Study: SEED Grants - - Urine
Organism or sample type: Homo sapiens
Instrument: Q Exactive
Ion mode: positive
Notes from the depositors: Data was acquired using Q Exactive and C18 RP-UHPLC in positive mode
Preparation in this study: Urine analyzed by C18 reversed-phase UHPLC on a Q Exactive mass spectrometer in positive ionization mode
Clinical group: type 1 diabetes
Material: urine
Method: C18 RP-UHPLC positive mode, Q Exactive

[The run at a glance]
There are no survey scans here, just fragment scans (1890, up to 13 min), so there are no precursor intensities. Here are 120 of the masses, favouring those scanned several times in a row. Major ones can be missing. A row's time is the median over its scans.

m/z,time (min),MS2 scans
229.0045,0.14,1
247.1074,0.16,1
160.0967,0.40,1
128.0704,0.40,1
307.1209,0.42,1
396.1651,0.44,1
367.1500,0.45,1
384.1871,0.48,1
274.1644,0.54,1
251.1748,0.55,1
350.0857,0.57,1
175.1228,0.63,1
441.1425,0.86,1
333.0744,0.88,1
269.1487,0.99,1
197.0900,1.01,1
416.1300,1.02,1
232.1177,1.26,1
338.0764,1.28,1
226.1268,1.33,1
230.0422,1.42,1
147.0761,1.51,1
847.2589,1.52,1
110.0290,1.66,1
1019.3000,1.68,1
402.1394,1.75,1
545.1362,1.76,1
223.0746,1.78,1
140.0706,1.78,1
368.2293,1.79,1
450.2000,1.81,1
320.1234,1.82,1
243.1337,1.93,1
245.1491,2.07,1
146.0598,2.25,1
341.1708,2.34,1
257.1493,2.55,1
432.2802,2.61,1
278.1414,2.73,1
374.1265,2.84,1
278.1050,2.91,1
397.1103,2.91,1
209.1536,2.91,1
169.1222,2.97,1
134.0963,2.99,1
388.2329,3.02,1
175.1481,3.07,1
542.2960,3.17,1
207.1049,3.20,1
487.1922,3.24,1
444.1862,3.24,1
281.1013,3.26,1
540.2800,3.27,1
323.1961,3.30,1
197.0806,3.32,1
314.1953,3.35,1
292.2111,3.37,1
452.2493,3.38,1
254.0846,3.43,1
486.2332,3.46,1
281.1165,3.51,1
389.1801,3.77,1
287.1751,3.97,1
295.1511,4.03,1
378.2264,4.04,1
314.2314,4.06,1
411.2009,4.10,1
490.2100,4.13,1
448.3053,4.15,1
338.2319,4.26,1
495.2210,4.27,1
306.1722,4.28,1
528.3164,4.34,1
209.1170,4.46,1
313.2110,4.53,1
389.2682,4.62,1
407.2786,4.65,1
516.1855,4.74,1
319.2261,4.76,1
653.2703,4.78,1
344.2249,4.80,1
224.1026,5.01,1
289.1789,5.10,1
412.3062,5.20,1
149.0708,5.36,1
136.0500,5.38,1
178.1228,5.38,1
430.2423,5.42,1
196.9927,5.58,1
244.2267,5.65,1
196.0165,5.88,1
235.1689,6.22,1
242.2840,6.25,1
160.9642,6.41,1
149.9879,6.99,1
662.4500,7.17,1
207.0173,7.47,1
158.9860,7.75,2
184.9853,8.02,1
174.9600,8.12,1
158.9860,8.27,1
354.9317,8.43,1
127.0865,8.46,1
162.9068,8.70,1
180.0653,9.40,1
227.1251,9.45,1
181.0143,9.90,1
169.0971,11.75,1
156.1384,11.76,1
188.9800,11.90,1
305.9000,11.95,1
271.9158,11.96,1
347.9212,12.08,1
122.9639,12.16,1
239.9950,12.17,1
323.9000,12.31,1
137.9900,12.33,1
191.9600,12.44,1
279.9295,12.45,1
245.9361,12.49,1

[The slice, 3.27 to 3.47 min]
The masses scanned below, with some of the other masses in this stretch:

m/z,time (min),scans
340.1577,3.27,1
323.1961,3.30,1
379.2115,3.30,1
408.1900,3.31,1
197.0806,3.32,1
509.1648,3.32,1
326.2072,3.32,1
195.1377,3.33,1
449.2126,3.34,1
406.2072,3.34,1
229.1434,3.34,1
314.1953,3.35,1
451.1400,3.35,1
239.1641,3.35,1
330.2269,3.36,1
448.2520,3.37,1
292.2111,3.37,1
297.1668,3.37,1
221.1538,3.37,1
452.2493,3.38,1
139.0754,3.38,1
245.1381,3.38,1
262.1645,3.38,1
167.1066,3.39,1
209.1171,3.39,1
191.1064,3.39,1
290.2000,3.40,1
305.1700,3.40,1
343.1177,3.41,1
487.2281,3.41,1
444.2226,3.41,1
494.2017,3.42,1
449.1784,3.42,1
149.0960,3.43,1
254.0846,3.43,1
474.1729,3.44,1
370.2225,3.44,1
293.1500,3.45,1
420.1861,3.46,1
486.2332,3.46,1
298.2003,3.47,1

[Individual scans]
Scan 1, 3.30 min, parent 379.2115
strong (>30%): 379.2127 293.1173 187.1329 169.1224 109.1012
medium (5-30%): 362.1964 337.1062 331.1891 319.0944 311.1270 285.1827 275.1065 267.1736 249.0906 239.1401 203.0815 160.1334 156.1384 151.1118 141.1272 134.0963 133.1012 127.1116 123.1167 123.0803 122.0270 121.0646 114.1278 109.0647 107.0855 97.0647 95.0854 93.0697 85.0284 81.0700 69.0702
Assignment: Peaks explained: 267.1736 C19H23O+, 187.1329 C10H19O3+, 169.1224 C10H17O2+, 127.1116 C8H15O+, 109.1012 C8H13+, 69.0702 C5H9+. Ion C21H31O6+, likely [M+H]+ of C21H30O6; structure open.

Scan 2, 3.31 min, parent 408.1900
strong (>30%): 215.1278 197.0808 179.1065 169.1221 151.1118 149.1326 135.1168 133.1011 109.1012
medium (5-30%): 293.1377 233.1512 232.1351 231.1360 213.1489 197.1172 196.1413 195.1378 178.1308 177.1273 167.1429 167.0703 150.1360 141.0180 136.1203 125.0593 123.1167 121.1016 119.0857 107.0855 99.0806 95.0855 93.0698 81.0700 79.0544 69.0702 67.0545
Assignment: By mass alone: 151.1118 C10H15O+, 149.1326 C11H17+, 135.1168 C10H15+, 133.1011 C10H13+, 109.1012 C8H13+. Formula: undetermined. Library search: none.

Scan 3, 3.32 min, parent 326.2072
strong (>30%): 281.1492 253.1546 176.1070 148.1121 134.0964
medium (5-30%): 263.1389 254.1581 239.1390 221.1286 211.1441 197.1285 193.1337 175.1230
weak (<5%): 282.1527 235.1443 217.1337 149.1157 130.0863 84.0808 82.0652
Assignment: Neutral losses: C2H7N to 281.1492. Peaks explained: 281.1492 C14H21N2O4+, 253.1546 C13H21N2O3+, 211.1441 C11H19N2O2+, 176.1070 C11H14NO+, 148.1121 C10H14N+, 134.0964 C9H12N+. Best ion formula, uncertain: C16H28N3O4+.

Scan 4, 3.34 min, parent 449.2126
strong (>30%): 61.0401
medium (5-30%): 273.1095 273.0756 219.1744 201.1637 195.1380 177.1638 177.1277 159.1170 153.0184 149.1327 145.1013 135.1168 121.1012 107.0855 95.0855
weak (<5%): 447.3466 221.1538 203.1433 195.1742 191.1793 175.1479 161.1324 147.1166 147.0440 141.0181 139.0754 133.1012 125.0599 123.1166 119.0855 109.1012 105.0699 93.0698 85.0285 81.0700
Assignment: By mass alone: 149.1327 C11H17+, 145.1013 C11H13+, 135.1168 C10H15+, 107.0855 C8H11+, 95.0855 C7H11+. Formula: undetermined. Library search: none.

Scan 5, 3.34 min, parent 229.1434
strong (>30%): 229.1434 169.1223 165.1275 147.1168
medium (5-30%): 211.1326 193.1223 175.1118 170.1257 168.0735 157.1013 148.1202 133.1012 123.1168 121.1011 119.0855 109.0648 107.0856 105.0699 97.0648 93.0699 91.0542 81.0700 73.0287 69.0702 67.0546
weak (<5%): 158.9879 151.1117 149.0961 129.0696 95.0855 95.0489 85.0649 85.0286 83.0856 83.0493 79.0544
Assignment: Neutral losses: 2 H2O to 193.1223, 3 H2O to 175.1118, C2H4O2 to 169.1223, CH2O2 + H2O to 165.1275. Fragments: 169.1223 C10H17O2+, 165.1275 C11H17O+, 147.1168 C11H15+. Likely the lipid FA 12:2;O2 (C12H20O4, [M+H]+).

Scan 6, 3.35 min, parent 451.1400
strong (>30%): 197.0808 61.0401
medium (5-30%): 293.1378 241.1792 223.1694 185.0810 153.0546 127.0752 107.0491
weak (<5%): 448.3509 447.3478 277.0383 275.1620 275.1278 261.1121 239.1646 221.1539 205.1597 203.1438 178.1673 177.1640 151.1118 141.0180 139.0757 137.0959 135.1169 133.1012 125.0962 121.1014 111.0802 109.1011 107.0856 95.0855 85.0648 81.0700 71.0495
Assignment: By mass alone: 153.0546 C8H9O3+, 107.0491 C7H7O+. Formula: undetermined. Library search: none.

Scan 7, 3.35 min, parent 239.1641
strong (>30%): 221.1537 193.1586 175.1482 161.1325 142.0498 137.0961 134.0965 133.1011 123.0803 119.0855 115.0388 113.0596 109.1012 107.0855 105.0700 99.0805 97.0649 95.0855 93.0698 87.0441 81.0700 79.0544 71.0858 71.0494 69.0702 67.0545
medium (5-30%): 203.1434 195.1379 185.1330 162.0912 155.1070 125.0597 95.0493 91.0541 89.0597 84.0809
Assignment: Neutral losses: H2O to 221.1537, CH2O2 to 193.1586, 3 H2O to 185.1330, CH2O2 + H2O to 175.1482. By mass alone: 109.1012 C8H13+, 95.0855 C7H11+, 87.0441 C4H7O2+, 71.0858 C5H11+, 67.0545 C5H7+. Formula: undetermined. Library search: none.

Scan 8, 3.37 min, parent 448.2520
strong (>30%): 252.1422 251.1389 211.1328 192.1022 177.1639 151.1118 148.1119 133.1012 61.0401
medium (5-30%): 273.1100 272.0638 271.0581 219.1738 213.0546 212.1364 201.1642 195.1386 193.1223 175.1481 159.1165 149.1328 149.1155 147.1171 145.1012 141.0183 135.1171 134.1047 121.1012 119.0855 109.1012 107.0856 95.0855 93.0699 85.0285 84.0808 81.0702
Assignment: Best ion formula, uncertain: C21H38NO9+. A better scan would help confirm this.

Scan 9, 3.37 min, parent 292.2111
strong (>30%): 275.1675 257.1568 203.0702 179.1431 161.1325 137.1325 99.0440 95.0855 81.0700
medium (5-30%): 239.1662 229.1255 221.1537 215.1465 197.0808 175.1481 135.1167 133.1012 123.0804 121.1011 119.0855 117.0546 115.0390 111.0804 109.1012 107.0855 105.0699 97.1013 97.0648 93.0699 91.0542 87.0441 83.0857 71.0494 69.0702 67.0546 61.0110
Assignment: Composition C14H30NO5+; not identified further. A better scan would help confirm this.

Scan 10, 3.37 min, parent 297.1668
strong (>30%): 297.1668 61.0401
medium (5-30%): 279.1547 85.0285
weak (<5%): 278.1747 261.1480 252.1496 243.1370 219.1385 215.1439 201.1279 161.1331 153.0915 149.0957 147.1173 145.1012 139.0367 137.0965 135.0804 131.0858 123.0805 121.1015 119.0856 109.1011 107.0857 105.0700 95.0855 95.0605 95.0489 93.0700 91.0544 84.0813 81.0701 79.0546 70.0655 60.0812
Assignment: By mass alone: 109.1011 C8H13+, 107.0857 C8H11+, 93.0700 C7H9+, 85.0285 C4H5O2+, 81.0701 C6H9+. Often a marker: 85.0285 (the acylcarnitine marker); isomers are possible. Candidate ion formulas, none certain: C12H21N6O3+ 0.83. Top candidate: [M+H]+ of C12H20N6O3. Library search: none.

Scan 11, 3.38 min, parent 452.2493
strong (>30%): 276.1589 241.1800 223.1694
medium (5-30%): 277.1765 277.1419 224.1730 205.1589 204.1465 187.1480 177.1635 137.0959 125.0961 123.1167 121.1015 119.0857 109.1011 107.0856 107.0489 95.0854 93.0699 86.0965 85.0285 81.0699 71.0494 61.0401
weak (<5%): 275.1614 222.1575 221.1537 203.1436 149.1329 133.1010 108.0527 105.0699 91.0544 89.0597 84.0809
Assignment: Assigned ions: 241.1800 C14H25O3+, 223.1694 C14H23O2+. Ion C20H38NO10+, likely [M+NH4]+ of C20H34O10; structure open.

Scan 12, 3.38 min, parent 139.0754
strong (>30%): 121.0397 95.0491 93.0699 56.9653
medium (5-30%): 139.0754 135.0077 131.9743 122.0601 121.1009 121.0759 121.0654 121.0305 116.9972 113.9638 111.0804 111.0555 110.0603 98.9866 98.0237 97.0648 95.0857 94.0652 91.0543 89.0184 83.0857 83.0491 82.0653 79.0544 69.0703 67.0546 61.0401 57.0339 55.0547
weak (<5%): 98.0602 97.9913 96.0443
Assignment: Neutral losses: CO to 111.0804, C2H2O to 97.0648, CH2O2 to 93.0699, C2H4O2 to 79.0544. Composition C8H11O2+; not identified further. May be an in-source fragment. Some main peaks are unassigned, so the spectrum may be mixed.

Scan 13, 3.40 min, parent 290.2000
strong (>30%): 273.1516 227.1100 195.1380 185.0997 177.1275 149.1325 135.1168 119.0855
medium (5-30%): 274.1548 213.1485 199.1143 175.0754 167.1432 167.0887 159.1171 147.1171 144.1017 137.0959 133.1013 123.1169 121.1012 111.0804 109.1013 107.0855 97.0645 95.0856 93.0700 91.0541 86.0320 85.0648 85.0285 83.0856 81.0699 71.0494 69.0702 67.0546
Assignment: By mass alone: 167.1432 C11H19O+, 111.0804 C7H11O+, 85.0648 C5H9O+, 85.0285 C4H5O2+, 71.0494 C4H7O+. Formula: undetermined. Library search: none.

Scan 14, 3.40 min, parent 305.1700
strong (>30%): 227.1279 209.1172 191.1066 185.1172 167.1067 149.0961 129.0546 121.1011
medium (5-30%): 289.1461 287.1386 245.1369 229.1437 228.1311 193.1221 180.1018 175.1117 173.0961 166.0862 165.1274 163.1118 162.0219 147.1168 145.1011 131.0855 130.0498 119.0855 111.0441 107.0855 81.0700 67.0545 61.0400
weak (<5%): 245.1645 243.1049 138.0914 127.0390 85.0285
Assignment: Candidate ion formulas, none certain: C13H25N2O6+ 0.55. Top candidate: [M+H]+ of C13H24N2O6. If C13H25N2O6+: assigned product ions: 227.1279 C12H19O4+, 167.1067 C10H15O2+. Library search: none.

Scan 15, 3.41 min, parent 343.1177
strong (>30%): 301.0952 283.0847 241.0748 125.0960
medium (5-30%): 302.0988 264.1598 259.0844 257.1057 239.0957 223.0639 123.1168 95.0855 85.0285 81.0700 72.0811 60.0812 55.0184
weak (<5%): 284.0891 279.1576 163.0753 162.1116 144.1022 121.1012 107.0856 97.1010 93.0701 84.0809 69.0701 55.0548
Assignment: By mass alone: 125.0960 C8H13O+, 85.0285 C4H5O2+, 81.0700 C6H9+, 72.0811 C4H10N+, 60.0812 C3H10N+. Often a marker: 85.0285 (the acylcarnitine marker); isomers are possible. Formula: undetermined. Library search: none.

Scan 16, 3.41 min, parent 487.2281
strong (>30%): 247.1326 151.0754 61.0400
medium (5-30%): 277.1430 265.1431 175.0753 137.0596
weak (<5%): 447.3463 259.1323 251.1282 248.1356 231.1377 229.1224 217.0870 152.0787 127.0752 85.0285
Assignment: Candidate ion formulas, none certain: C22H35N2O10+ 0.34. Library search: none.

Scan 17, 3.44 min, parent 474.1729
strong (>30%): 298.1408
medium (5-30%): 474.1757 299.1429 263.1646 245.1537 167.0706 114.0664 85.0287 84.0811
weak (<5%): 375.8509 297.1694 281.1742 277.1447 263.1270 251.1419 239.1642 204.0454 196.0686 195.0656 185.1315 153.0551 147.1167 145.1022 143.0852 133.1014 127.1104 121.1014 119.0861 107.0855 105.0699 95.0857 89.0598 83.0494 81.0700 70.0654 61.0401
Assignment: Neutral losses: C6H8O6 to 298.1408. By mass alone: 85.0287 C4H5O2+, 84.0811 C5H10N+. Formula: undetermined. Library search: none.

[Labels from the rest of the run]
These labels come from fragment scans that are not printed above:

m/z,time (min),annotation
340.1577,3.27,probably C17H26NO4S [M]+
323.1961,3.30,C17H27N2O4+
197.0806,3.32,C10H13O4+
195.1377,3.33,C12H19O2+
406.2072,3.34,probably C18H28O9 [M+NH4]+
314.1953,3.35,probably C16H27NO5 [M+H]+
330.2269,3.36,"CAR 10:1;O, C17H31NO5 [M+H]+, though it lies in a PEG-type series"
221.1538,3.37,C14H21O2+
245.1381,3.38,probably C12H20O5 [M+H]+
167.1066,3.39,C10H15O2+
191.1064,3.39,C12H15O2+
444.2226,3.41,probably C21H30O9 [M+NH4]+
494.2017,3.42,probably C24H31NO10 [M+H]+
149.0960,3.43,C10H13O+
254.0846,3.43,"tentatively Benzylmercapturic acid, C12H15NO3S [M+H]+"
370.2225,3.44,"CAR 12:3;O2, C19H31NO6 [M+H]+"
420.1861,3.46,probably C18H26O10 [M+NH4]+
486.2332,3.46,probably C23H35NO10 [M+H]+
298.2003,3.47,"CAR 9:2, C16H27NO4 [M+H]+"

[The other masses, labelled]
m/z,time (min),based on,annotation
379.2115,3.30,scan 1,probably C21H30O6 [M+H]+
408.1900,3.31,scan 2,not assigned
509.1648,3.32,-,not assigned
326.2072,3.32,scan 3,tentatively C16H28N3O4+
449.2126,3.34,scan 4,not assigned
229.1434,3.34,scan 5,"likely FA 12:2;O2, C12H20O4 [M+H]+"
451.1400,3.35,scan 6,not assigned
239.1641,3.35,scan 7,not assigned
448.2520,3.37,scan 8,tentatively C21H38NO9+
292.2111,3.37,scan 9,probably C14H30NO5+
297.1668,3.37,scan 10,not assigned
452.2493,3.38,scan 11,probably C20H34O10 [M+NH4]+
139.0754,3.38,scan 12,probably C8H11O2+ (the spectrum may be mixed)
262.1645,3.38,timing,probably [M+NH4]+ of the molecule that gives 245.1381 (C12H20O5)
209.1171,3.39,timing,probably [M+H-2H2O]+ of the molecule that gives 245.1381 (C12H20O5)
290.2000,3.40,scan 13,not assigned
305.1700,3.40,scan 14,not assigned
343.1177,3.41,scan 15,not assigned
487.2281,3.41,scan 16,not assigned
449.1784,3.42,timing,probably [M+Na]+ of the molecule that gives 444.2226 (C21H30O9)
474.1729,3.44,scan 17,not assigned
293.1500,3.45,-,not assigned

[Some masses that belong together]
- At 3.38 min, 3 masses probably come from one molecule, C12H20O5: 245.1381 [M+H]+, 262.1645 [M+NH4]+ and 209.1171 [M+H-2H2O]+.
- At 3.41 min, 2 masses probably come from one molecule, C21H30O9: 444.2226 [M+NH4]+ and 449.1784 [M+Na]+.